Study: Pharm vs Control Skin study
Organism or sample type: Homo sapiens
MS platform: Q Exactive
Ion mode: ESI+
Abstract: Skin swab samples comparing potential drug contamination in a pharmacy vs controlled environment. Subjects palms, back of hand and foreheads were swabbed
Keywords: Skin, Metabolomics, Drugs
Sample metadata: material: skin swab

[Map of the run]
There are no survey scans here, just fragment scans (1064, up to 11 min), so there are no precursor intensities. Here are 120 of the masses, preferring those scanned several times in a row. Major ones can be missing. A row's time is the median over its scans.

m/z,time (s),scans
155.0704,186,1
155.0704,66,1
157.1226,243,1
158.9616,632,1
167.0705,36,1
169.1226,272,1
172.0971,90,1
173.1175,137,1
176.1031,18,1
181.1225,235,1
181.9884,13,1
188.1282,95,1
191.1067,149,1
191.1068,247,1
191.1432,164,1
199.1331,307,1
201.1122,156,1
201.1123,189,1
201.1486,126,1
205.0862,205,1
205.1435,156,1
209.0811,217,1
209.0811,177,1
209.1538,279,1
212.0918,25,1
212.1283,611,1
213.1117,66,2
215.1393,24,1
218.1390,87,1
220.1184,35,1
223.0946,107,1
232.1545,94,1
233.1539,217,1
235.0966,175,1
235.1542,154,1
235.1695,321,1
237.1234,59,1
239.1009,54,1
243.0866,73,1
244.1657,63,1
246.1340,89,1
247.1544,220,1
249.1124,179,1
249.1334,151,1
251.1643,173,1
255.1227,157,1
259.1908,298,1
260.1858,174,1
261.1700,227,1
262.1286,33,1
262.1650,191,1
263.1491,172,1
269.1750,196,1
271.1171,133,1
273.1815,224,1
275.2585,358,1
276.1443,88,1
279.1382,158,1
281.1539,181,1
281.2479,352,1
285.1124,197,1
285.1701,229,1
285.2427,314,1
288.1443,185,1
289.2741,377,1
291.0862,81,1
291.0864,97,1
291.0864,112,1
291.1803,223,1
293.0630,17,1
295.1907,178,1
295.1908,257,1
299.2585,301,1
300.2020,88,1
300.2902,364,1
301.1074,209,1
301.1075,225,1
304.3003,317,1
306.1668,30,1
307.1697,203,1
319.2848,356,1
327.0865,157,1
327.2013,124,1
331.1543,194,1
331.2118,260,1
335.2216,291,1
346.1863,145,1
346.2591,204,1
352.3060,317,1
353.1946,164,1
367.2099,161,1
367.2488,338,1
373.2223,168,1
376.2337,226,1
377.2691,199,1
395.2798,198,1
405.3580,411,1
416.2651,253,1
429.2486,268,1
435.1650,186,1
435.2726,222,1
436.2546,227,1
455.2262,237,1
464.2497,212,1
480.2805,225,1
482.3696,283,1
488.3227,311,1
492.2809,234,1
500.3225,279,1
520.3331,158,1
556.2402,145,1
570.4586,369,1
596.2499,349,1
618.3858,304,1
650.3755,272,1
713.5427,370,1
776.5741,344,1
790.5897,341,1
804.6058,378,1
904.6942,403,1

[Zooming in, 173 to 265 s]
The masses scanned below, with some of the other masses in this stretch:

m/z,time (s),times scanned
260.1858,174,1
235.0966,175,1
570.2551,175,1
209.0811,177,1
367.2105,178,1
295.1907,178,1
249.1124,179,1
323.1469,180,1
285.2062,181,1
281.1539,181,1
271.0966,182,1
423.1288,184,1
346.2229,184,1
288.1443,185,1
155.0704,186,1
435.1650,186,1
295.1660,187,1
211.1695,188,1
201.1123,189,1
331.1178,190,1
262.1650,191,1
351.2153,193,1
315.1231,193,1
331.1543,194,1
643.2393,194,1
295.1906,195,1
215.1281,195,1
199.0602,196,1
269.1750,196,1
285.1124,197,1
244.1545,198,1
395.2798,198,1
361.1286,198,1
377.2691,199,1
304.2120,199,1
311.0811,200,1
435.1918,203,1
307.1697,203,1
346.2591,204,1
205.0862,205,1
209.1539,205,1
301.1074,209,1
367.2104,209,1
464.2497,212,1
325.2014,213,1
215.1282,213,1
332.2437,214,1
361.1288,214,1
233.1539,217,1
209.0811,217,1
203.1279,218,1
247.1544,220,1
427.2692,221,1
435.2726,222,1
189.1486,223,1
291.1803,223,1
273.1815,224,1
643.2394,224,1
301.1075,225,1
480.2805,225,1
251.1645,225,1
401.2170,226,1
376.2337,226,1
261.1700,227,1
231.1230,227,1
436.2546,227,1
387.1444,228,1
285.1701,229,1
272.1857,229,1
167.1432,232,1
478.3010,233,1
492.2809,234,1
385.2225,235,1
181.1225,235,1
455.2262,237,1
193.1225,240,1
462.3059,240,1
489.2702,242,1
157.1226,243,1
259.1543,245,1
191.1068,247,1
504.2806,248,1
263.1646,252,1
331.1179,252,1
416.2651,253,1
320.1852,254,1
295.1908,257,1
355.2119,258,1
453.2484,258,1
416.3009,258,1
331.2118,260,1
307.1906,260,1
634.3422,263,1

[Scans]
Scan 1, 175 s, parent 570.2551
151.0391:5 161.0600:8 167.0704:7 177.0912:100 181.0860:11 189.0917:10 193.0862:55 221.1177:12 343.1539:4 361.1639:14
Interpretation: Tentatively COc1cc(C2Oc3c(OC)cc(CCCO)cc3C2COC2OC(CO)C(O)C(O)C2O)cc(OC)c1O or a related isomer (C27H36O12, [M+NH4]+). Class: 2-arylbenzofuran flavonoids.
Chance of each structure for C27H36O12 [M+NH4]+:
  COc1cc(C2Oc3c(OC)cc(CCCO)cc3C2COC2OC(CO)C(O)C(O)C2O)cc(OC)c1O, p=0.25
  something else, p=0.75
Fragment ions:
  343.1539: C20H23O5+
  221.1177: C13H17O3+
  193.0862: C11H13O3+
  189.0917: C12H13O2+
  181.0860: C10H13O3+
  177.0912: C11H13O2+
  167.0704: C9H11O3+
  161.0600: C10H9O2+
  151.0391: C8H7O3+

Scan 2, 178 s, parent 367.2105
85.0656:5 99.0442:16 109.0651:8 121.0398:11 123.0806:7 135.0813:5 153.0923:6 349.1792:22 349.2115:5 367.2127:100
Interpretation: Tentative composition C20H31O6+. A better scan would help confirm this.
Fragment ions:
  367.2127: C20H31O6+ precursor
  135.0813: C9H11O+
  109.0651: C7H9O+
  99.0442: C5H7O2+
  85.0656: C5H9O+

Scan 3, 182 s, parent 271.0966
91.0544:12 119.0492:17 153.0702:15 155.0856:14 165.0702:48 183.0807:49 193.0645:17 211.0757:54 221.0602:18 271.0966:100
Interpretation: Tentatively COc1cc(C=Cc2ccc(O)c(C=O)c2)ccc1O or a related isomer (C16H14O4, [M+H]+). Class: Stilbenes.
Chance of each structure for C16H14O4 [M+H]+:
  COc1cc(C=Cc2ccc(O)c(C=O)c2)ccc1O, p=0.12
  COc1cc(C=Cc2ccc(O)cc2)cc(C=O)c1O (in silico), p=0.05
  something else, p=0.83
Fragment ions:
  271.0966: C16H15O4+ precursor
  221.0602: C15H9O2+
  211.0757: C14H11O2+ loss of C2H4O2
  193.0645: C14H9O+ loss of C2H6O3
  183.0807: C13H11O+ loss of C3H4O3
  165.0702: C13H9+
  155.0856: C12H11+
  153.0702: C12H9+
  119.0492: C8H7O+
  91.0544: C7H7+

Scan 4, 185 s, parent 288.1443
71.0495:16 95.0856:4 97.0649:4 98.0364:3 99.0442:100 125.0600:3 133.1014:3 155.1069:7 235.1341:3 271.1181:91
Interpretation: Likely formula C13H18O6 ([M+NH4]+, ion C13H22NO6+).
Fragment ions:
  271.1181: C13H19O6+ loss of NH3
  155.1069: C9H15O2+
  99.0442: C5H7O2+
  71.0495: C4H7O+

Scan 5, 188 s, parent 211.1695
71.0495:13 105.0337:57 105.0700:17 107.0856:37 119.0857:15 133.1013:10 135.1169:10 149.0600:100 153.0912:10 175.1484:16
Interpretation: Likely formula C13H22O2 ([M+H]+, ion C13H23O2+).

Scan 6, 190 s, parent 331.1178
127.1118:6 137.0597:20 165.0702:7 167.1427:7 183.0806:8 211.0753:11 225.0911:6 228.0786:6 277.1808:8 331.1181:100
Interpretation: Tentative composition C18H19O6+. A better scan would help confirm this.
Fragment ions:
  331.1181: C18H19O6+ precursor
  228.0786: C14H12O3+•
  225.0911: C15H13O2+
  211.0753: C14H11O2+
  183.0806: C13H11O+
  165.0702: C13H9+
  137.0597: C8H9O2+

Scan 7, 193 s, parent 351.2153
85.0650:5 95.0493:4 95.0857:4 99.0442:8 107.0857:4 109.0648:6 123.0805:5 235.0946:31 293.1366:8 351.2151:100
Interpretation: Tentative composition C18H32NaO5+.
Fragment ions:
  351.2151: C18H32NaO5+ precursor
  293.1366: C14H22NaO5+ loss of C4H10
  235.0946: C11H16NaO4+
  109.0648: C7H9O+
  107.0857: C8H11+
  99.0442: C5H7O2+
  95.0857: C7H11+
  95.0493: C6H7O+
  85.0650: C5H9O+

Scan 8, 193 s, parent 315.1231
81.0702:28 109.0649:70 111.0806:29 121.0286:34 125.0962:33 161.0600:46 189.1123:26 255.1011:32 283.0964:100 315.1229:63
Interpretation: The ion is C18H19O5+.
Fragment ions:
  315.1229: C18H19O5+ precursor
  283.0964: C17H15O4+ loss of CH4O
  255.1011: C16H15O3+ loss of C2H4O2
  161.0600: C10H9O2+
  125.0962: C8H13O+
  121.0286: C7H5O2+
  111.0806: C7H11O+
  109.0649: C7H9O+
  81.0702: C6H9+

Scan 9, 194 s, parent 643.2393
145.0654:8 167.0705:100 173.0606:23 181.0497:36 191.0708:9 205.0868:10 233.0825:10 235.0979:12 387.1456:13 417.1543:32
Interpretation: Likely formula C33H38O13 ([M+H]+, ion C33H39O13+). Class: Furanoid lignans.
Fragment ions:
  417.1543: C22H25O8+
  205.0868: C12H13O3+
  191.0708: C11H11O3+
  181.0497: C9H9O4+
  173.0606: C11H9O2+
  167.0705: C9H11O3+
  145.0654: C10H9O+

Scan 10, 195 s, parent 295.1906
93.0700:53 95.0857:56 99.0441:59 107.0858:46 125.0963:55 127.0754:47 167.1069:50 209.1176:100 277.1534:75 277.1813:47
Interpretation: Likely formula C17H26O4 ([M+H]+, ion C17H27O4+).
Fragment ions:
  209.1176: C12H17O3+ loss of C5H10O
  167.1069: C10H15O2+
  127.0754: C7H11O2+
  125.0963: C8H13O+
  107.0858: C8H11+
  99.0441: C5H7O2+
  95.0857: C7H11+
  93.0700: C7H9+

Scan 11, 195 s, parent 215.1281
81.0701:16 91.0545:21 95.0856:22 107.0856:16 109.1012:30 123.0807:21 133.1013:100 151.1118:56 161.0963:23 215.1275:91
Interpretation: Tentatively the lipid FA 11:2;O2 (C11H18O4, [M+H]+).
Fragment ions:
  215.1275: C11H19O4+ precursor
  161.0963: C11H13O+ loss of 3 H2O
  151.1118: C10H15O+ loss of CH2O2 + H2O
  133.1013: C10H13+
  109.1012: C8H13+
  107.0856: C8H11+
  95.0856: C7H11+
  91.0545: C7H7+
  81.0701: C6H9+

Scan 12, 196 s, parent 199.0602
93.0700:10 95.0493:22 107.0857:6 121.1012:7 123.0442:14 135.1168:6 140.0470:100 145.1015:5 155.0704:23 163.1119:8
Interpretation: Likely formula C9H10O5 ([M+H]+, ion C9H11O5+). A better scan would help confirm this.
Fragment ions:
  155.0704: C8H11O3+ loss of CO2
  140.0470: C7H8O3+•
  123.0442: C7H7O2+ loss of C2H4O3
  95.0493: C6H7O+
  93.0700: C7H9+

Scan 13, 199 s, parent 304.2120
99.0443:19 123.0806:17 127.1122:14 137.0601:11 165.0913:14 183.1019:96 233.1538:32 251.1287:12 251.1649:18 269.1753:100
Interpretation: Likely formula C15H26O5 ([M+NH4]+, ion C15H30NO5+).
Fragment ions:
  269.1753: C15H25O4+ loss of H2O + NH3
  251.1649: C15H23O3+ loss of 2 H2O + NH3
  233.1538: C15H21O2+
  165.0913: C10H13O2+
  137.0601: C8H9O2+
  127.1122: C8H15O+
  99.0443: C5H7O2+

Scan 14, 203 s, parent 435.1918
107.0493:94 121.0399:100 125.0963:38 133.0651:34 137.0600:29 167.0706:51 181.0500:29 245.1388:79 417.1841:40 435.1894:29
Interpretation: Tentative composition C25H27N2O5+.
Fragment ions:
  435.1894: C25H27N2O5+ precursor
  181.0500: C9H9O4+
  167.0706: C9H11O3+
  137.0600: C8H9O2+
  133.0651: C9H9O+
  125.0963: C8H13O+
  121.0399: C6H5N2O+
  107.0493: C7H7O+

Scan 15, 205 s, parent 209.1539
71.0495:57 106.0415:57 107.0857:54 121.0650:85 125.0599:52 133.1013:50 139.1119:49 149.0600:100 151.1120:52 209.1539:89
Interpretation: Likely formula C13H20O2 ([M+H]+, ion C13H21O2+).
Fragment ions:
  209.1539: C13H21O2+ precursor
  151.1120: C10H15O+ loss of C3H6O
  139.1119: C9H15O+ loss of C4H6O
  133.1013: C10H13+ loss of C3H8O2
  125.0599: C7H9O2+ loss of C6H12
  121.0650: C8H9O+ loss of C5H12O
  107.0857: C8H11+
  106.0415: C7H6O+•
  71.0495: C4H7O+

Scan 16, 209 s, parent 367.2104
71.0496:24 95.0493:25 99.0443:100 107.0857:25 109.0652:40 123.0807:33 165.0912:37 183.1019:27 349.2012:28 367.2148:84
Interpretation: Fragments with one fitting formula: 165.0912 C10H13O2+, 109.0652 C7H9O+, 107.0857 C8H11+, 99.0443 C5H7O2+, 95.0493 C6H7O+, 71.0496 C4H7O+. No formula scored well. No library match. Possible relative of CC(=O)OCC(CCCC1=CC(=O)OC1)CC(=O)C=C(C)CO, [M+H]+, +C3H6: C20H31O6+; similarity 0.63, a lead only.

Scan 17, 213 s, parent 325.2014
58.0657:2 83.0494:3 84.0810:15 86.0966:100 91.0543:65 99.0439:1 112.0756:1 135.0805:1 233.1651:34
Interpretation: Fragments with one fitting formula: 91.0543 C7H7+, 86.0966 C5H12N+, 84.0810 C5H10N+. No formula scored well. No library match.

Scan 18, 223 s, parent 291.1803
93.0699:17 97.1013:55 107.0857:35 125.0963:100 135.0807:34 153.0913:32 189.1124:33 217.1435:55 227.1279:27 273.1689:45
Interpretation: Likely formula C14H26O6 ([M+H]+, ion C14H27O6+).
Chance of each structure for C14H26O6 [M+H]+:
  9-O-(2,3-dihydroxypropyl) 1-O-ethyl nonanedioate, CCOC(=O)CCCCCCCC(=O)OCC(O)CO (in silico), p=0.18
  something else, p=0.82
Fragment ions:
  227.1279: C12H19O4+
  217.1435: C11H21O4+ loss of C3H6O2
  189.1124: C9H17O4+
  153.0913: C9H13O2+
  135.0807: C9H11O+
  125.0963: C8H13O+
  107.0857: C8H11+
  97.1013: C7H13+
  93.0699: C7H9+

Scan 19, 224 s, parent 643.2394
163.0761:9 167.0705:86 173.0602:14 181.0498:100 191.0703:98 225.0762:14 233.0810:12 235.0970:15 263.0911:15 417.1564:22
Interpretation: Likely formula C33H38O13 ([M+H]+, ion C33H39O13+). Class: Furanoid lignans.
Fragment ions:
  263.0911: C14H15O5+
  235.0970: C13H15O4+
  233.0810: C13H13O4+
  225.0762: C11H13O5+
  191.0703: C11H11O3+
  181.0498: C9H9O4+
  173.0602: C11H9O2+
  167.0705: C9H11O3+
  163.0761: C10H11O2+

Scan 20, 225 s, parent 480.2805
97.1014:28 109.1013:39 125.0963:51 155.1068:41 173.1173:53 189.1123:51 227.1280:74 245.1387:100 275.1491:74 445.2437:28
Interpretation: Tentative composition C22H42NO10+.
Fragment ions:
  445.2437: C22H37O9+ loss of H2O + NH3
  275.1491: C13H23O6+
  245.1387: C12H21O5+
  227.1280: C12H19O4+
  189.1123: C9H17O4+
  173.1173: C9H17O3+
  155.1068: C9H15O2+
  125.0963: C8H13O+
  109.1013: C8H13+
  97.1014: C7H13+

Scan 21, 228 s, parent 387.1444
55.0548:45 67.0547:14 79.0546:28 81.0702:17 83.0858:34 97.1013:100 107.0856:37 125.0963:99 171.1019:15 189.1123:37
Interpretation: Tentative composition C21H23O7+. A better scan would help confirm this.
Fragment ions:
  189.1123: C9H17O4+
  171.1019: C9H15O3+
  125.0963: C8H13O+
  107.0856: C8H11+
  97.1013: C7H13+
  83.0858: C6H11+
  81.0702: C6H9+
  79.0546: C6H7+
  67.0547: C5H7+
  55.0548: C4H7+

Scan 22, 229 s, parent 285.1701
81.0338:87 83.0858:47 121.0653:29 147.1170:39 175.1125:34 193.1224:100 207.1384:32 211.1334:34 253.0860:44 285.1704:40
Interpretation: The ion is C15H25O5+.
Fragment ions:
  285.1704: C15H25O5+ precursor
  211.1334: C12H19O3+ loss of C3H6O2
  207.1384: C13H19O2+ loss of C2H6O3
  193.1224: C12H17O2+ loss of C3H8O3
  175.1125: C12H15O+
  147.1170: C11H15+
  121.0653: C8H9O+
  83.0858: C6H11+
  81.0338: C5H5O+

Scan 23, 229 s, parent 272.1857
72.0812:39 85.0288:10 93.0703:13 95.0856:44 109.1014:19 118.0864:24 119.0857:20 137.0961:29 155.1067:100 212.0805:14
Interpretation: Likely formula C14H25NO4 ([M+H]+, ion C14H26NO4+). Class: Carboxylic acids and derivatives.
Fragment ions:
  155.1067: C9H15O2+
  137.0961: C9H13O+
  119.0857: C9H11+
  118.0864: C5H12NO2+
  109.1014: C8H13+
  95.0856: C7H11+
  93.0703: C7H9+
  85.0288: C4H5O2+
  72.0812: C4H10N+

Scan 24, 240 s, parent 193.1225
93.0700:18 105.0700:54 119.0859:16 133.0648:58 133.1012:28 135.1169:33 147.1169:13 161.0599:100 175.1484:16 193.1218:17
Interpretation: The ion is C12H17O2+. May be an in-source fragment.
Fragment ions:
  193.1218: C12H17O2+ precursor
  147.1169: C11H15+ loss of CH2O2
  135.1169: C10H15+ loss of C2H2O2
  133.1012: C10H13+ loss of C2H4O2
  133.0648: C9H9O+ loss of C3H8O
  119.0859: C9H11+ loss of C3H6O2
  105.0700: C8H9+ loss of C4H8O2
  93.0700: C7H9+

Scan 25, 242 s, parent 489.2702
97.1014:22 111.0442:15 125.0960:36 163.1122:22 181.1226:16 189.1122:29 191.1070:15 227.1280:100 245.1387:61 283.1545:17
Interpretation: The ion is C24H41O10+.
Fragment ions:
  283.1545: C15H23O5+
  245.1387: C12H21O5+
  227.1280: C12H19O4+
  191.1070: C12H15O2+
  189.1122: C9H17O4+
  181.1226: C11H17O2+
  163.1122: C11H15O+
  125.0960: C8H13O+
  111.0442: C6H7O2+
  97.1014: C7H13+

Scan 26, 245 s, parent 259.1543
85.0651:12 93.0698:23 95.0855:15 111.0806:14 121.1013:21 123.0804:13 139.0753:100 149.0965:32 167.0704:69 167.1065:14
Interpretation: Likely formula C13H22O5 ([M+H]+, ion C13H23O5+).
Fragment ions:
  167.1065: C10H15O2+ loss of C3H8O3
  149.0965: C10H13O+
  139.0753: C8H11O2+
  121.1013: C9H13+
  111.0806: C7H11O+
  95.0855: C7H11+
  93.0698: C7H9+
  85.0651: C5H9O+

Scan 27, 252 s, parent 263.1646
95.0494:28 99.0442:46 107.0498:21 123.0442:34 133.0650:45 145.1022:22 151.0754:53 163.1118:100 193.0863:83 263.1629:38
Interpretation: The ion is C16H23O3+.
Fragment ions:
  263.1629: C16H23O3+ precursor
  193.0863: C11H13O3+ loss of C5H10
  163.1118: C11H15O+
  151.0754: C9H11O2+
  145.1022: C11H13+
  133.0650: C9H9O+
  123.0442: C7H7O2+
  107.0498: C7H7O+
  99.0442: C5H7O2+
  95.0494: C6H7O+

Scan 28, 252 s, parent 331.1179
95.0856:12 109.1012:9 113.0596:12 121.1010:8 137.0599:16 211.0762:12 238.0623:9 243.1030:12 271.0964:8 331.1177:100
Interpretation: Tentative composition C18H19O6+.
Chance of each structure for C18H18O6 [M+H]+:
  COc1ccc(CC(=O)C(=O)c2ccc(OC)c(OC)c2)c(O)c1, p=0.06
  COc1ccc(CC2COc3c(C)c(O)cc(O)c3C2=O)c(O)c1, p=0.05
  something else, p=0.89
Fragment ions:
  331.1177: C18H19O6+ precursor
  271.0964: C16H15O4+ loss of C2H4O2
  238.0623: C15H10O3+•
  211.0762: C14H11O2+
  137.0599: C8H9O2+
  121.1010: C9H13+
  113.0596: C6H9O2+
  109.1012: C8H13+
  95.0856: C7H11+

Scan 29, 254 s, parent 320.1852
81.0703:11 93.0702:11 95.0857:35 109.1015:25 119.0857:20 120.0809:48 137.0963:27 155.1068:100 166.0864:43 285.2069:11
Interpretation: Likely formula C18H25NO4 ([M+H]+, ion C18H26NO4+). Class: Carboxylic acids and derivatives.
Fragment ions:
  166.0864: C9H12NO2+
  155.1068: C9H15O2+
  137.0963: C9H13O+
  120.0809: C8H10N+
  119.0857: C9H11+
  109.1015: C8H13+
  95.0857: C7H11+
  93.0702: C7H9+
  81.0703: C6H9+

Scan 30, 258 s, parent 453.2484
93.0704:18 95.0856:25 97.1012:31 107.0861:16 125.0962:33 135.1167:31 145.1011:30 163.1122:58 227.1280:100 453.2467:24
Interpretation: Tentative composition C24H37O8+. Another ion of the same compound would help confirm this.
Fragment ions:
  453.2467: C24H37O8+ precursor
  227.1280: C12H19O4+
  163.1122: C11H15O+
  145.1011: C11H13+
  135.1167: C10H15+
  125.0962: C8H13O+
  107.0861: C8H11+
  97.1012: C7H13+
  95.0856: C7H11+
  93.0704: C7H9+

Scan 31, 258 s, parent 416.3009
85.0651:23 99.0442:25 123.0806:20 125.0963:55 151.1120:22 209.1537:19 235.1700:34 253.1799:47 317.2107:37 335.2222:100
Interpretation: Tentative composition C22H42NO6+. The call may need more than this one scan.
Fragment ions:
  335.2222: C20H31O4+
  317.2107: C20H29O3+
  253.1799: C15H25O3+
  209.1537: C13H21O2+
  151.1120: C10H15O+
  125.0963: C8H13O+
  99.0442: C5H7O2+
  85.0651: C5H9O+

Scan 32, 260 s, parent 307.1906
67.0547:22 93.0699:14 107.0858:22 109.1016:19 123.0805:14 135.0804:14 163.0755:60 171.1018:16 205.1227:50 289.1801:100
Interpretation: Tentatively the lipid FA 18:5;O2 (C18H26O4, [M+H]+).
Fragment ions:
  289.1801: C18H25O3+ loss of H2O
  205.1227: C13H17O2+
  171.1018: C9H15O3+
  163.0755: C10H11O2+
  135.0804: C9H11O+
  109.1016: C8H13+
  107.0858: C8H11+
  93.0699: C7H9+
  67.0547: C5H7+

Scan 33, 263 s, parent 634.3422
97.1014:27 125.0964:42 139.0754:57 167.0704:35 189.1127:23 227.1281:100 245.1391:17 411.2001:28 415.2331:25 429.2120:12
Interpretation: Tentative composition C30H52NO13+.
Fragment ions:
  429.2120: C21H33O9+
  415.2331: C21H35O8+
  245.1391: C12H21O5+
  227.1281: C12H19O4+
  189.1127: C9H17O4+
  167.0704: C9H11O3+
  139.0754: C8H11O2+
  125.0964: C8H13O+
  97.1014: C7H13+

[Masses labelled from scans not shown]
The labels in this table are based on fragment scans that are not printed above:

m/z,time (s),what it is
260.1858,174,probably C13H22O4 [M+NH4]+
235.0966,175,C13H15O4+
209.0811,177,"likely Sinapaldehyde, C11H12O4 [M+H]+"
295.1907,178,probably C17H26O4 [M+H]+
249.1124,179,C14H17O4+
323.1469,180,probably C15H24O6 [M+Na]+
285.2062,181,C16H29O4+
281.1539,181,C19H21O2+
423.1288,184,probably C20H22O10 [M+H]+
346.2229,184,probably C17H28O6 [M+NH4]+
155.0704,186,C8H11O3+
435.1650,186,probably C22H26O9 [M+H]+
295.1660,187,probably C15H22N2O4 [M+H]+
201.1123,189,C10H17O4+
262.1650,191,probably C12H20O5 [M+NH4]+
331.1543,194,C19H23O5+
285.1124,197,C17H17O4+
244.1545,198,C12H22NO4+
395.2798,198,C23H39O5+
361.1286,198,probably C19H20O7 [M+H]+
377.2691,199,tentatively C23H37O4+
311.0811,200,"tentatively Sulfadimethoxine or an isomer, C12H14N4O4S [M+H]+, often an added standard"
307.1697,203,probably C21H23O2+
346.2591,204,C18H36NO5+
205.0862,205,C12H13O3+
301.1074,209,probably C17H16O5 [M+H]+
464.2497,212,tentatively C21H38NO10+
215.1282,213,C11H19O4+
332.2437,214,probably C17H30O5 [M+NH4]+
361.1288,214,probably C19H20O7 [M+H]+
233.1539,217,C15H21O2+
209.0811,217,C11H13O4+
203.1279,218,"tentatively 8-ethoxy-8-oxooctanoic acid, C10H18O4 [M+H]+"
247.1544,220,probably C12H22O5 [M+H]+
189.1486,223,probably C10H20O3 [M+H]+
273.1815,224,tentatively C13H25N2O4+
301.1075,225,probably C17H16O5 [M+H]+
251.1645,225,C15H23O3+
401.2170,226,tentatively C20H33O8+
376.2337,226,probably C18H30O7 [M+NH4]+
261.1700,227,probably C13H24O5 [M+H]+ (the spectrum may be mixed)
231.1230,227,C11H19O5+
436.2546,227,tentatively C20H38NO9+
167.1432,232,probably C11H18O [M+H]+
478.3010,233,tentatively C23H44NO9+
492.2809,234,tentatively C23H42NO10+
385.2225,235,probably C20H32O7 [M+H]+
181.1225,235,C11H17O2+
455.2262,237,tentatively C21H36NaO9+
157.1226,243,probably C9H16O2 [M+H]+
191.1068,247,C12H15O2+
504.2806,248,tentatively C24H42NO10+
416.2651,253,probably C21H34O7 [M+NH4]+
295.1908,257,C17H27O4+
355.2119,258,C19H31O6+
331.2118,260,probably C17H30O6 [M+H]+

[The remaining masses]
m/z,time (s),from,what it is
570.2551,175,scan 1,"tentatively COc1cc(C2Oc3c(OC)cc(CCCO)cc3C2COC2OC(CO)C(O)C(O)C2O)cc(OC)c1O or an isomer, C27H36O12 [M+NH4]+"
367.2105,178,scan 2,tentatively C20H31O6+
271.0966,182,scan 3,"tentatively COc1cc(C=Cc2ccc(O)c(C=O)c2)ccc1O or an isomer, C16H14O4 [M+H]+"
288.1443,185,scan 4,probably C13H18O6 [M+NH4]+
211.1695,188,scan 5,probably C13H22O2 [M+H]+
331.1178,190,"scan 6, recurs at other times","tentatively C18H19O6+ (perhaps background, or a peak's tail)"
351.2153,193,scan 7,tentatively C18H32NaO5+
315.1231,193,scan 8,C18H19O5+
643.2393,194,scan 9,probably C33H38O13 [M+H]+
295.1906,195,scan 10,probably C17H26O4 [M+H]+
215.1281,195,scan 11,"tentatively FA 11:2;O2, C11H18O4 [M+H]+"
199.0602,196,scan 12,probably C9H10O5 [M+H]+
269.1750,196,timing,probably [M+H-H2O]+ of the molecule that gives 304.2120 (C15H26O5)
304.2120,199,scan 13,probably C15H26O5 [M+NH4]+
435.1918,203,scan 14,tentatively C25H27N2O5+
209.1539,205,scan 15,probably C13H20O2 [M+H]+
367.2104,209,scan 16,not assigned
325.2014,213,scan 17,not assigned
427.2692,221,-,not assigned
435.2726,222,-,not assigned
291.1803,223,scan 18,probably C14H26O6 [M+H]+
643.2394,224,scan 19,probably C33H38O13 [M+H]+
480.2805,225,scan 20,tentatively C22H42NO10+
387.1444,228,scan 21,tentatively C21H23O7+
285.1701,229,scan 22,C15H25O5+
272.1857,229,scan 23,probably C14H25NO4 [M+H]+
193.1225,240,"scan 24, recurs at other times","C12H17O2+ (perhaps background, or a peak's tail)"
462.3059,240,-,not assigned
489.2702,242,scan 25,C24H41O10+
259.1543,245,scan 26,probably C13H22O5 [M+H]+
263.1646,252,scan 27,C16H23O3+
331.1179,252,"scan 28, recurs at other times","tentatively C18H19O6+ (perhaps background, or a peak's tail)"
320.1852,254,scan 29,probably C18H25NO4 [M+H]+
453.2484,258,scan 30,tentatively C24H37O8+
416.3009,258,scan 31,tentatively C22H42NO6+
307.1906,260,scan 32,"tentatively FA 18:5;O2, C18H26O4 [M+H]+"
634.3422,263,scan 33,tentatively C30H52NO13+

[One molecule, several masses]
- At 199 s, 2 masses probably come from one molecule, C15H26O5: 304.2120 [M+NH4]+ and 269.1750 [M+H-H2O]+.